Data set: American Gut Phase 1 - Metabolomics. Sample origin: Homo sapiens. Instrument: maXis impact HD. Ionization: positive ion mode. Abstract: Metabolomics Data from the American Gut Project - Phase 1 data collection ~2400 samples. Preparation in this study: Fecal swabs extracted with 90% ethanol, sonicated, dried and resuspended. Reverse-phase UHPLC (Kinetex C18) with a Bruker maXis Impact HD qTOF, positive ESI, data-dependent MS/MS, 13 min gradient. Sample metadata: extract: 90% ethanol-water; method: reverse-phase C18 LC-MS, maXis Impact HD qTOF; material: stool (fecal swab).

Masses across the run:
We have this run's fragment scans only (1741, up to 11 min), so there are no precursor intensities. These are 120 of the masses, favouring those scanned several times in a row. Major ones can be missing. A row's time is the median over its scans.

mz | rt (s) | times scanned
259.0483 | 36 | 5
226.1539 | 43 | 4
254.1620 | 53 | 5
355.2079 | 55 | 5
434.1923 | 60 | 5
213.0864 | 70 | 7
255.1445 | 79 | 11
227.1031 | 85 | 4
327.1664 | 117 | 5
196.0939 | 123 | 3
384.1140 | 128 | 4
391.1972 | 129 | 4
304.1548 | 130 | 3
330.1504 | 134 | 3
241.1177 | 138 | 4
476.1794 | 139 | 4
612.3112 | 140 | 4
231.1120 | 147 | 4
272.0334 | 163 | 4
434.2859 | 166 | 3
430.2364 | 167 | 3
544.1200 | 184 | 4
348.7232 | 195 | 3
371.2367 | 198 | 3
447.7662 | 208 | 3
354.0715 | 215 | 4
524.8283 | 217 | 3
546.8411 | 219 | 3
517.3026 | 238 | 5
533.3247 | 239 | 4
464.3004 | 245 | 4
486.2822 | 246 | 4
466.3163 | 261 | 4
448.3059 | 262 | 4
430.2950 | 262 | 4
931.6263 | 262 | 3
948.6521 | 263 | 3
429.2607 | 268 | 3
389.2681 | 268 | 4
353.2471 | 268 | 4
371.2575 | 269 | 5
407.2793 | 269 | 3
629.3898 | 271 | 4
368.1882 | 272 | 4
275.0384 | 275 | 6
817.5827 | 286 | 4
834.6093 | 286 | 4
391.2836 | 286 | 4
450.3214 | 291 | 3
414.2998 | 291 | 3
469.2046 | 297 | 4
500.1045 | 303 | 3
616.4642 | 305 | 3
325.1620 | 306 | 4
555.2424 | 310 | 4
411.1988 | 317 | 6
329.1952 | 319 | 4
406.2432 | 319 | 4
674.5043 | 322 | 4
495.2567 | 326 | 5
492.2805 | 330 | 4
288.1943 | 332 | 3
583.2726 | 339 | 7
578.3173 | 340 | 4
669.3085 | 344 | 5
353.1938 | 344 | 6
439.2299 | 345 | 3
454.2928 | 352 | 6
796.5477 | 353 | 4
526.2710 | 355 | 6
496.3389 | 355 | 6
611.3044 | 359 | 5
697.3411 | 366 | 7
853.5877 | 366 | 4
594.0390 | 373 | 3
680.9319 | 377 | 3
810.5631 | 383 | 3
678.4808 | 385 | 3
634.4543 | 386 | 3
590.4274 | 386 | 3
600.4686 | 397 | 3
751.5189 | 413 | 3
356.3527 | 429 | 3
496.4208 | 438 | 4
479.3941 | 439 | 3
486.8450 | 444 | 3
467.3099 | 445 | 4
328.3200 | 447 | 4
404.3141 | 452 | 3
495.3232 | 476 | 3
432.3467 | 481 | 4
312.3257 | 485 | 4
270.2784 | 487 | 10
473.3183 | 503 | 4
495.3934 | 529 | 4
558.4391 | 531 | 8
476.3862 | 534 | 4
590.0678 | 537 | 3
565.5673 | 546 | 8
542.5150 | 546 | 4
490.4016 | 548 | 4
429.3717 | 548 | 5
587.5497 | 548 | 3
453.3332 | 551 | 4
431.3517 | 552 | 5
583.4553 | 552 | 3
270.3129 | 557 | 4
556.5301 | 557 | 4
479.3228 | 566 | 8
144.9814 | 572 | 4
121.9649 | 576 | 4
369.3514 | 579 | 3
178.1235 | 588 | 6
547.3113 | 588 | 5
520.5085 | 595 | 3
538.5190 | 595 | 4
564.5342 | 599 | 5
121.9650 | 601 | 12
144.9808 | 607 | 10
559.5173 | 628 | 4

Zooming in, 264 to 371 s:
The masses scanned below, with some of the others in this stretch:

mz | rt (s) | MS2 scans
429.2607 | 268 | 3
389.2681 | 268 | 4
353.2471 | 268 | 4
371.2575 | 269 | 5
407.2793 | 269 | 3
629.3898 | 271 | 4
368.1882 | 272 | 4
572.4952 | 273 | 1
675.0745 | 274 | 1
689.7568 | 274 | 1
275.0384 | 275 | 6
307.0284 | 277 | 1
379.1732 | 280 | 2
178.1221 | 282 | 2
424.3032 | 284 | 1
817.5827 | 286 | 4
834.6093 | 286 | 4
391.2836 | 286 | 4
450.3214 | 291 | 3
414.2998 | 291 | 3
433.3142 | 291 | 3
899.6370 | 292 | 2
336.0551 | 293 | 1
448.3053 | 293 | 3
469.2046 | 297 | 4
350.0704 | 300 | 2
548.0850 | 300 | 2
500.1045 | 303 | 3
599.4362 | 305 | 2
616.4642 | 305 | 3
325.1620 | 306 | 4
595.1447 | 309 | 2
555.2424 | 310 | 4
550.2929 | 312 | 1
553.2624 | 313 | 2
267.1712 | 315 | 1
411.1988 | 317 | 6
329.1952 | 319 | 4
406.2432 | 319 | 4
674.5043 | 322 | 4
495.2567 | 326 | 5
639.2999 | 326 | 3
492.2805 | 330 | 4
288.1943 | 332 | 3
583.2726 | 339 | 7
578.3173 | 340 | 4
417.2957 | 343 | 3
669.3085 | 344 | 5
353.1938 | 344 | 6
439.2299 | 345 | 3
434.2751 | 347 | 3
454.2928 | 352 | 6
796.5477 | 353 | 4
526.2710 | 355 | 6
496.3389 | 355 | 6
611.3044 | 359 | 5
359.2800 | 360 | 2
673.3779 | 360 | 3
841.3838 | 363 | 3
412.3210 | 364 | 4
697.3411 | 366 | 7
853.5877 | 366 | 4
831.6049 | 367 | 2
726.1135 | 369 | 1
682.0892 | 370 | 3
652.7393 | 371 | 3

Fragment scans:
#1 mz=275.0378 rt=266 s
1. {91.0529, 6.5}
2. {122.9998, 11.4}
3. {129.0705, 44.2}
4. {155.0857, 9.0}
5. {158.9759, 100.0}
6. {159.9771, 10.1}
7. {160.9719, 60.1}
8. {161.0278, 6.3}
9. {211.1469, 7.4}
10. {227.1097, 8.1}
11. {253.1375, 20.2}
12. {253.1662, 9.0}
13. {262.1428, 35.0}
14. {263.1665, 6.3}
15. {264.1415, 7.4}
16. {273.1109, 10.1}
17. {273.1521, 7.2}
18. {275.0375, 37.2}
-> Best ion formula, uncertain: C16H13Cl2+. A better scan would help confirm this.

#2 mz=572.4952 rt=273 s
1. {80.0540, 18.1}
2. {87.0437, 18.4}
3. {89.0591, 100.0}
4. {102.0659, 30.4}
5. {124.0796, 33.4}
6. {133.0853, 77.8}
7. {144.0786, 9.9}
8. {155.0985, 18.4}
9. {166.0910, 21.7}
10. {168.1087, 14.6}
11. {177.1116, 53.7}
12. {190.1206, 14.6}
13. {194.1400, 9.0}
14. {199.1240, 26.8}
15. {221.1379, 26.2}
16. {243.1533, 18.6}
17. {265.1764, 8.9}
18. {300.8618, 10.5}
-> By mass alone: 133.0853 C6H13O3+, 89.0591 C4H9O2+, 87.0437 C4H7O2+.

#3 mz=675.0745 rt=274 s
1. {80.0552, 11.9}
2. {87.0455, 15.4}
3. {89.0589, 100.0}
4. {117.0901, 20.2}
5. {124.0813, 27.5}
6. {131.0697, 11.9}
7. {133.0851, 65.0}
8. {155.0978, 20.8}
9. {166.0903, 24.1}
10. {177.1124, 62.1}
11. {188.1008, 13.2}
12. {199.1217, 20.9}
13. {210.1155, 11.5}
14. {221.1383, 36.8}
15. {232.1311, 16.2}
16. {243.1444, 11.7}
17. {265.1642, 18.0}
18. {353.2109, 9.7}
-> By mass alone: 131.0697 C6H11O3+, 89.0589 C4H9O2+.

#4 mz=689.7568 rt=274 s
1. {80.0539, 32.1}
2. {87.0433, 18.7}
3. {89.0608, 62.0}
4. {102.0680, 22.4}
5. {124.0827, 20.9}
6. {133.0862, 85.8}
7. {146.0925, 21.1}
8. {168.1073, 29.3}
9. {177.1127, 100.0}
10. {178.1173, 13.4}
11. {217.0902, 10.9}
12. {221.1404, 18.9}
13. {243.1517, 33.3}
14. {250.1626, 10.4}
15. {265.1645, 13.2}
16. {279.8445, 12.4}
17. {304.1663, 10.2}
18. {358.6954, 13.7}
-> By mass alone: 133.0862 C6H13O3+, 87.0433 C4H7O2+.

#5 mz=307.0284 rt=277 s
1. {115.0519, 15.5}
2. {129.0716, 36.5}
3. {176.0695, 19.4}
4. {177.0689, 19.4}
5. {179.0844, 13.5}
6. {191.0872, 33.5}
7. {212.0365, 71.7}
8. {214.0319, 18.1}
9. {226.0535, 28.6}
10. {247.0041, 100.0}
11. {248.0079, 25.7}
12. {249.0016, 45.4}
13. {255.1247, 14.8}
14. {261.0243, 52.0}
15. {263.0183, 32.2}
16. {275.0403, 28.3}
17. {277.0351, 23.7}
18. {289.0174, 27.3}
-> Best ion formula, uncertain: C16H13Cl2O2+. Much of the strong signal is not assigned to this ion.

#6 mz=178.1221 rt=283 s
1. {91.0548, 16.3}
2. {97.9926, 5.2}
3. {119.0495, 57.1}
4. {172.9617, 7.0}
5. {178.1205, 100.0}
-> The ion is C11H16NO+. Confidence 0.98.
Fragment ions: 119.0495 C8H7O+ (loss of C3H9N); 178.1205 C11H16NO+ precursor

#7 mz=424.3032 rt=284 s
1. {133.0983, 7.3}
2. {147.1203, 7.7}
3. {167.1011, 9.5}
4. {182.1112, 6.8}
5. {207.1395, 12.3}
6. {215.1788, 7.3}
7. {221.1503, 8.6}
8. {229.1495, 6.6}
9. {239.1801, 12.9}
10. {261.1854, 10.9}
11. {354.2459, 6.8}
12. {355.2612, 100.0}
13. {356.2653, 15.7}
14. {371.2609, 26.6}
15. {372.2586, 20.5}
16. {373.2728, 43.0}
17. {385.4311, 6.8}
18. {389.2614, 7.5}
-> Best ion formula, uncertain: C24H42NO5+.

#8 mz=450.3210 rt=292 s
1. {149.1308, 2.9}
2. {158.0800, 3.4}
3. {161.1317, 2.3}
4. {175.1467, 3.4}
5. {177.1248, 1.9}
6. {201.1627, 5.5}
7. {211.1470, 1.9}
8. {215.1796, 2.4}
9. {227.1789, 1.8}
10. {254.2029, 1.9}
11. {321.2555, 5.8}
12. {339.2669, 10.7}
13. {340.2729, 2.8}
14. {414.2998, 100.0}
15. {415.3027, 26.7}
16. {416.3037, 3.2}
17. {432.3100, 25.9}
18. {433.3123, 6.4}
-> Putatively Glycoursodeoxycholic acid (C26H43NO5, [M+H]+): CC(CCC(=O)NCC(=O)O)C1CCC2C3C(O)CC4CC(O)CCC4(C)C3CCC12C Alternative with the same formula: Glycohyodeoxycholic acid (CC(CCC(=O)NCC(=O)O)C1CCC2C3CC(O)C4CC(O)CCC4(C)C3CCC12C).
Fragment ions: 158.0800 C7H12NO3+; 161.1317 C12H17+; 175.1467 C13H19+; 201.1627 C15H21+; 211.1470 C16H19+; 321.2555 C24H33+; 339.2669 C24H35O+; 414.2998 C26H40NO3+ (loss of 2 H2O); 432.3100 C26H42NO4+ (loss of H2O)

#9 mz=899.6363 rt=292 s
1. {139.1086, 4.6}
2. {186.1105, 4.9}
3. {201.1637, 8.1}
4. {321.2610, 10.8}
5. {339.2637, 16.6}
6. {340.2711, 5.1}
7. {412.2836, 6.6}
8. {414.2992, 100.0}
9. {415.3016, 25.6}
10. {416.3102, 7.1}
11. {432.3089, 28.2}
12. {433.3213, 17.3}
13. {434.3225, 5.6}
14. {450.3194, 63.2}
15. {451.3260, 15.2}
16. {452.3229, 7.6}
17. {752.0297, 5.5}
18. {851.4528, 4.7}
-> Appears at about the same time as scan 8, and together they fit one molecule, C26H43NO5, as [M+H]+ there and [2M+H]+ here. The ion is then C52H87N2O10+.
Fragment ions: 186.1105 C9H16NO3+; 201.1637 C15H21+; 321.2610 C17H37O5+; 339.2637 C19H35N2O3+; 412.2836 C26H38NO3+; 414.2992 C26H40NO3+; 432.3089 C26H42NO4+; 433.3213 C29H41N2O+; 450.3194 C26H44NO5+; 451.3260 C23H47O8+

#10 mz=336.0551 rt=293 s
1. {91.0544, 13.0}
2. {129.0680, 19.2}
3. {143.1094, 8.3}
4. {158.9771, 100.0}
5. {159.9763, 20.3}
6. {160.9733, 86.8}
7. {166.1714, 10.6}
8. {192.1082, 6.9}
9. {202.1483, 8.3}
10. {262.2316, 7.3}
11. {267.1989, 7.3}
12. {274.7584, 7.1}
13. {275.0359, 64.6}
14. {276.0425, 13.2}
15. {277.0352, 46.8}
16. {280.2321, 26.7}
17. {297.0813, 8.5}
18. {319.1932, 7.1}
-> By mass alone: 91.0544 C7H7+. Ranked ion formulas (unconfirmed): C8H16N3NaO8P+, score 0.15.

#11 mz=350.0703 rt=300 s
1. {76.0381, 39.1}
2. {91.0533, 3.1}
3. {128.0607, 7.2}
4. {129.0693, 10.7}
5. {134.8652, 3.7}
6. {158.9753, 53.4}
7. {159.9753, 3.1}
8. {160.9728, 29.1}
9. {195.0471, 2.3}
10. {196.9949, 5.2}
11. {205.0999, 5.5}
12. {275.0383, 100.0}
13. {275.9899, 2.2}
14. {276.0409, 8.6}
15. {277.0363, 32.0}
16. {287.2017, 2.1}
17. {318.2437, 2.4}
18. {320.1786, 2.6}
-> [M+H]+ of C18H17Cl2NO2; a weak lead is COC(=O)NC1CCC(c2ccc(Cl)c(Cl)c2)c2ccccc21 or something close to it. Confidence 0.50.
Ranked candidates for C18H17Cl2NO2 [M+H]+: 0.15 COC(=O)NC1CCC(c2ccc(Cl)c(Cl)c2)c2ccccc21; 0.07 CN(C(=O)O)C1CCC(c2ccc(Cl)c(Cl)c2)c2ccccc21 (in silico); 0.78 something else
Fragment ions: 76.0381 C2H6NO2+; 129.0693 C10H9+; 158.9753 C7H5Cl2+; 205.0999 C16H13+; 275.0383 C16H13Cl2+ (loss of C2H5NO2)

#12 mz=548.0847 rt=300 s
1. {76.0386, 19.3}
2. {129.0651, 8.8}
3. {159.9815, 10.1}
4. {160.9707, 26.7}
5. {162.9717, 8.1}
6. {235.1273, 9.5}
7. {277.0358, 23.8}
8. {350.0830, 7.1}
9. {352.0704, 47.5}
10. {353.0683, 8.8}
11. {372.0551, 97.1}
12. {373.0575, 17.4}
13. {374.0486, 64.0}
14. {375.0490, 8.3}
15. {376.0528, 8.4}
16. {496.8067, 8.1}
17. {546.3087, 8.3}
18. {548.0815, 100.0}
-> Best ion formula, uncertain: C24H25Cl2NNaO8+. Another ion of the same compound would help confirm this. Confidence 0.74.
Fragment ions: 76.0386 C2H6NO2+; 160.9707 C4HO7+; 277.0358 C10H16Cl2NaO3+; 350.0830 C14H17NNaO8+; 374.0486 C23H14Cl2N+; 548.0815 C24H25Cl2NNaO8+ precursor

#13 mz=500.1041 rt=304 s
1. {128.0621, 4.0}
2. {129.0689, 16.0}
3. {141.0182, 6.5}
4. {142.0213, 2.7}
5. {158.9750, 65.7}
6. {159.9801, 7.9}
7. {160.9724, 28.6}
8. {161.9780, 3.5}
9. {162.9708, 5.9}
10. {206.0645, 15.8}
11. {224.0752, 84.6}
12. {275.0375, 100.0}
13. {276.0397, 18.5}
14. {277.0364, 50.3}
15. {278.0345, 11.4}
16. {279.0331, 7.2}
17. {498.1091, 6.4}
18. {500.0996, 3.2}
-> By mass alone: 141.0182 C6H5O4+, 129.0689 C10H9+.

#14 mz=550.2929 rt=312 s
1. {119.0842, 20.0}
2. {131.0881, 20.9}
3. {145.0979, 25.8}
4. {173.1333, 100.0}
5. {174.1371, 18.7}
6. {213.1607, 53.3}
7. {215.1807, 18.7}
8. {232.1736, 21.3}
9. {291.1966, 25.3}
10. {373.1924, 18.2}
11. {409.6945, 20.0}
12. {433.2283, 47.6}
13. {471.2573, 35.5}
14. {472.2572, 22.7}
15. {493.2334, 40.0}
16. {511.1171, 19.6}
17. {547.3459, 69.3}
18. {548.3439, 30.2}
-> By mass alone: 119.0842 C9H11+.

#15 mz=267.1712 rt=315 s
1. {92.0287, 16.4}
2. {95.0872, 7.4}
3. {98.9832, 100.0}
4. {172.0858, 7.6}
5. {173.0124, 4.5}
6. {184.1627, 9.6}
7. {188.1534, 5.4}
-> The ion is C12H28O4P+. Confidence 0.97.
Ranked candidates for C12H27O4P [M+H]+: 0.22 Tributyl phosphate, CCCCOP(=O)(OCCCC)OCCCC; 0.07 Triisobutyl phosphate, CC(C)COP(=O)(OCC(C)C)OCC(C)C; 0.71 something else
Fragment ions: 98.9832 H4O4P+

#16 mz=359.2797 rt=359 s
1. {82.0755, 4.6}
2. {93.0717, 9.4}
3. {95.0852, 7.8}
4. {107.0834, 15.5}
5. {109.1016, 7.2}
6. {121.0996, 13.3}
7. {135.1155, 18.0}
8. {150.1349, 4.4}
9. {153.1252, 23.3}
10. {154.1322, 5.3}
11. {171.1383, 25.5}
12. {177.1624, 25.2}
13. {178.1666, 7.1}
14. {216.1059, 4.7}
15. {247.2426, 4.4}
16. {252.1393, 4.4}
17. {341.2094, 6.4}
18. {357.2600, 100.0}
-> Best ion formula, uncertain: C20H39O5+. A better scan would help confirm this.

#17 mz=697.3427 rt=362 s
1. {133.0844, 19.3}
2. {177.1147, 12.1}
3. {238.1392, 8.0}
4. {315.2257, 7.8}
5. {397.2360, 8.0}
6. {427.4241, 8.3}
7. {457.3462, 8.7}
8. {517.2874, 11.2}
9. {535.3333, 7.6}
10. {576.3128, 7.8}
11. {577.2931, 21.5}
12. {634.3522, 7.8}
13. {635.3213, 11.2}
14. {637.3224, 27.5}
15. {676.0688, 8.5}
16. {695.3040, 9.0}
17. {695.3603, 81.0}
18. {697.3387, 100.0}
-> Best ion formula, uncertain: C33H54NaO14+. A better scan would help confirm this.

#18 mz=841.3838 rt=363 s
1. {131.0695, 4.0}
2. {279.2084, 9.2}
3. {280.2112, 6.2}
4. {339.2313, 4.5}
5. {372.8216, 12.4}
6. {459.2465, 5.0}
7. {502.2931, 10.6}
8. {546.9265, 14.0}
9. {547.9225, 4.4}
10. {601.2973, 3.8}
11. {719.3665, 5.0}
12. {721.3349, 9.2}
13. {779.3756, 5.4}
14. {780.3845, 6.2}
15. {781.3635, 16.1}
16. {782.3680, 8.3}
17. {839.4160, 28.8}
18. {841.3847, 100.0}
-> Mass differences fit C2H4O2 to 781.3635.

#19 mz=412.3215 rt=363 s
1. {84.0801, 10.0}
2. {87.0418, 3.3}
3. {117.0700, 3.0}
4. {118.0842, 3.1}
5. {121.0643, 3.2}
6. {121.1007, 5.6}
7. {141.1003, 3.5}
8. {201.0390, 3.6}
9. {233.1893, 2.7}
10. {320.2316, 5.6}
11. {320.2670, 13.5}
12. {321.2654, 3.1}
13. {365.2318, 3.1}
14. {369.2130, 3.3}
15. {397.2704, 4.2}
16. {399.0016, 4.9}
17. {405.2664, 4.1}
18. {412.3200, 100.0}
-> Best ion formula, uncertain: C27H42NO2+.

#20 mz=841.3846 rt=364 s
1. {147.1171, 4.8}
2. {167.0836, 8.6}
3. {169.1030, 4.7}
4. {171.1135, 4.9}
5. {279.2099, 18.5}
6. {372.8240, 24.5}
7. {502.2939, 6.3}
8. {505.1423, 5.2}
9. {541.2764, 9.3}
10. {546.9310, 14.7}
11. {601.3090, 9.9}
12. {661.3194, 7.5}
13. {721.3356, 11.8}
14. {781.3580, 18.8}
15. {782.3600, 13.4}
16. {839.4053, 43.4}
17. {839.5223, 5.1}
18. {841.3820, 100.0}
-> Best ion formula, uncertain: C39H62NaO18+. Another ion of the same compound would help confirm this.

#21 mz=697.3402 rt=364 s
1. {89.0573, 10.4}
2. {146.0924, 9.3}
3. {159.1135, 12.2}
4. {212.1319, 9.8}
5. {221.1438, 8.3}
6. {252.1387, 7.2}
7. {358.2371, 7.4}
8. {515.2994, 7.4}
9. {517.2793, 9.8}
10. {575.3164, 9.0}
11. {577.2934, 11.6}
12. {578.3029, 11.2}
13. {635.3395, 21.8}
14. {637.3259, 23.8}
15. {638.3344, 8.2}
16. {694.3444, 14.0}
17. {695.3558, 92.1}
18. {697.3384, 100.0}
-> Best ion formula, uncertain: C33H54NaO14+. A better scan would help confirm this.

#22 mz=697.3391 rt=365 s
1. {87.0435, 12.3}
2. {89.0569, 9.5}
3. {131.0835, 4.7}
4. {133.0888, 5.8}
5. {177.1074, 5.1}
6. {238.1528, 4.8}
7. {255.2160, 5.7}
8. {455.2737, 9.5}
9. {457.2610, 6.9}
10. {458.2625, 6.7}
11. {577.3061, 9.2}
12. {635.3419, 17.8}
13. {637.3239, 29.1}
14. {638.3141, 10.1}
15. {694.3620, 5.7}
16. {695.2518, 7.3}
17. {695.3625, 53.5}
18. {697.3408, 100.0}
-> Best ion formula, uncertain: C33H54NaO14+. A better scan would help confirm this.

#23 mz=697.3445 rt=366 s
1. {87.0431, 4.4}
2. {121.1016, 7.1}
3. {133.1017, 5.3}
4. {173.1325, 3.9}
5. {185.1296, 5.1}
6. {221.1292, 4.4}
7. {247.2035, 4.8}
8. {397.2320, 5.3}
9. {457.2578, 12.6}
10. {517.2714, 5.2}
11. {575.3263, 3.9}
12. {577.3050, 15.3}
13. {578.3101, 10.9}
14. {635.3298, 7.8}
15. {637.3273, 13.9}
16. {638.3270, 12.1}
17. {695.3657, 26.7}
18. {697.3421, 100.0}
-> By mass alone: 173.1325 C13H17+, 87.0431 C4H7O2+.

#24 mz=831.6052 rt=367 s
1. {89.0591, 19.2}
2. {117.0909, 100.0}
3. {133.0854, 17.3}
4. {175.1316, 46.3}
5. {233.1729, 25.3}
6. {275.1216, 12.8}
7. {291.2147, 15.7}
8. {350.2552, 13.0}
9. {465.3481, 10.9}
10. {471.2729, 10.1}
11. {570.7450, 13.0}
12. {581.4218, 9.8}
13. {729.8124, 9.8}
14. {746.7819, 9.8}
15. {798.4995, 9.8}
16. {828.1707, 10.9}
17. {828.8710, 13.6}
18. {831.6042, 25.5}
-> [M+H]+ of C42H86O15, probably CC(O)COC(C)COC(C)COC(C)COC(C)COC(C)COC(C)COC(C)COC(C)COC(C)COC(C)COC(C)COC(C)COC(C)CO. Confidence 0.71. Class: Organooxygen compounds. A better scan would help confirm this.
Ranked candidates for C42H86O15 [M+H]+: 0.71 CC(O)COC(C)COC(C)COC(C)COC(C)COC(C)COC(C)COC(C)COC(C)COC(C)COC(C)COC(C)COC(C)COC(C)CO; 0.29 something else
Fragment ions: 89.0591 C4H9O2+ from *COC(C)CO; 117.0909 C6H13O2+; 133.0854 C6H13O3+; 175.1316 C9H19O3+; 233.1729 C12H25O4+; 291.2147 C15H31O5+; 581.4218 C30H61O10+; 831.6042 C42H87O15+ precursor

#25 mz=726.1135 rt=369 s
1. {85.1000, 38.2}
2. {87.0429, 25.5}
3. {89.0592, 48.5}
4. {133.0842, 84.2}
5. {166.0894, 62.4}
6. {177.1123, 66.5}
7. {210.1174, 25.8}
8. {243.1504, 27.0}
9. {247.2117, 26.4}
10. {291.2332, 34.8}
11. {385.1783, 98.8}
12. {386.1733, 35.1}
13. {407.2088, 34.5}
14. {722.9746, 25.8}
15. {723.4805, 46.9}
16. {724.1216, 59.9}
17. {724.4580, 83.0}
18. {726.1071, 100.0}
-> By mass alone: 89.0592 C4H9O2+, 87.0429 C4H7O2+, 85.1000 C6H13+.

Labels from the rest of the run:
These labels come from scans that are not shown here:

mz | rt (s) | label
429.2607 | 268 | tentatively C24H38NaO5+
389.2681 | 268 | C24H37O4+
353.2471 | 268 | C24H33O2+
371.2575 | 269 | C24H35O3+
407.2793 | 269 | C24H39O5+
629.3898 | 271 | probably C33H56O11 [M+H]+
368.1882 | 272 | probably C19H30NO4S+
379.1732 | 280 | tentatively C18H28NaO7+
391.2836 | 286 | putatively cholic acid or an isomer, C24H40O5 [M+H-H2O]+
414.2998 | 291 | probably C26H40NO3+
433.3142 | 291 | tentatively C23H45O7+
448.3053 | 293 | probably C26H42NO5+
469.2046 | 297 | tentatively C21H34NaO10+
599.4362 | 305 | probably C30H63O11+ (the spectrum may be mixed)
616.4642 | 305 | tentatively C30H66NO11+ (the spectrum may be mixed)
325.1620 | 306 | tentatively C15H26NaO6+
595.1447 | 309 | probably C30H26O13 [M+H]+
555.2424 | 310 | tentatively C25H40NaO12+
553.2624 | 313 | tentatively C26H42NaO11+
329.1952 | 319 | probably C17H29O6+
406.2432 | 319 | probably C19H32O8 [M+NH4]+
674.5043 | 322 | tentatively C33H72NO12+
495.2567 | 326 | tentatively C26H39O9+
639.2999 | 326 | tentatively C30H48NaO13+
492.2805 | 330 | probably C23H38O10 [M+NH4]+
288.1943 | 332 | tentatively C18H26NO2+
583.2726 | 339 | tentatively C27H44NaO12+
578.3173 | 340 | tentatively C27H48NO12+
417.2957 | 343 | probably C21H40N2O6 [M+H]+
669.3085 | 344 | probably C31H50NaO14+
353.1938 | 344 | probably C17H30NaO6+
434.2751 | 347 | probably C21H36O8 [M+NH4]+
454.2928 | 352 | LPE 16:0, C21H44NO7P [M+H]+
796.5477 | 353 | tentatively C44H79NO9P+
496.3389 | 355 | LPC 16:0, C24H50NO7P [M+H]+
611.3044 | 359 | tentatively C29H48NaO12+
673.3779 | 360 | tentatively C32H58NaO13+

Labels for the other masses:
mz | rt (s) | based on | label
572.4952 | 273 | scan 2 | unlabelled
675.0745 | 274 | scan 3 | unlabelled
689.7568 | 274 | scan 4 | unlabelled
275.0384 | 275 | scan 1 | tentatively C16H13Cl2+
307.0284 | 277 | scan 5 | tentatively C16H13Cl2O2+ (the spectrum may be mixed)
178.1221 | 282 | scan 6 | C11H16NO+
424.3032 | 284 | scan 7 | tentatively C24H42NO5+
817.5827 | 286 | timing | probably [2M+H]+ of the molecule that gives 391.2836 (putatively cholic acid or an isomer)
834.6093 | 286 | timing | probably [2M+NH4]+ of the molecule that gives 391.2836 (putatively cholic acid or an isomer)
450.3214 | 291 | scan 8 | putatively Glycoursodeoxycholic acid or an isomer, C26H43NO5 [M+H]+
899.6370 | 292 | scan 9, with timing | probably [2M+H]+ of the molecule that gives 450.3214 (putatively Glycoursodeoxycholic acid or an isomer)
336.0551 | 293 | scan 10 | unlabelled
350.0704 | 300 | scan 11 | tentatively COC(=O)NC1CCC(c2ccc(Cl)c(Cl)c2)c2ccccc21 or an isomer, C18H17Cl2NO2 [M+H]+
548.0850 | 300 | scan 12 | tentatively C24H25Cl2NNaO8+
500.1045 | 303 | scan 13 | unlabelled
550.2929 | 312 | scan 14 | unlabelled
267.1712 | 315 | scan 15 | C12H28O4P+
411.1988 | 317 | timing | probably [M+Na]+ of the molecule that gives 406.2432 (C19H32O8)
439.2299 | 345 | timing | probably [M+Na]+ of the molecule that gives 434.2751 (C21H36O8)
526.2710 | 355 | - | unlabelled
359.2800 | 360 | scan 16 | tentatively C20H39O5+
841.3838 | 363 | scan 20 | tentatively C39H62NaO18+
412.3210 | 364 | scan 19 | tentatively C27H42NO2+
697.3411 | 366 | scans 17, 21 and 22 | tentatively C33H54NaO14+
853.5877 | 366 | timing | probably [M+Na]+ of the molecule that gives 831.6049 (C42H86O15), usually a lab contaminant
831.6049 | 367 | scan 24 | likely CC(O)COC(C)COC(C)COC(C)COC(C)COC(C)COC(C)COC(C)COC(C)COC(C)COC(C)COC(C)COC(C)COC(C)CO, C42H86O15 [M+H]+, usually a lab contaminant
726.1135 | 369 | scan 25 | unlabelled
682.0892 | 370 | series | likely an ethoxylated polymer, one of a series 44.026 Da apart in neutral mass
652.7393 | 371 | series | likely an ethoxylated polymer, one of a series 44.026 Da apart in neutral mass

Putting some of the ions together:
- At 286 s, 3 masses probably come from one molecule, putatively cholic acid or an isomer (C24H40O5): 391.2836 [M+H-H2O]+, 817.5827 [2M+H]+ and 834.6093 [2M+NH4]+.
- At 291 s, 2 masses probably come from one molecule, putatively Glycoursodeoxycholic acid or an isomer (C26H43NO5): 450.3214 [M+H]+ and 899.6370 [2M+H]+.
- At 319 s, 2 masses probably come from one molecule, C19H32O8: 406.2432 [M+NH4]+ and 411.1988 [M+Na]+.
- At 347 s, 2 masses probably come from one molecule, C21H36O8: 434.2751 [M+NH4]+ and 439.2299 [M+Na]+.
- At 367 s, 2 masses probably come from one molecule, likely CC(O)COC(C)COC(C)COC(C)COC(C)COC(C)COC(C)COC(C)COC(C)COC(C)COC(C)COC(C)COC(C)COC(C)CO (C42H86O15), usually a lab contaminant: 831.6049 [M+H]+ and 853.5877 [M+Na]+.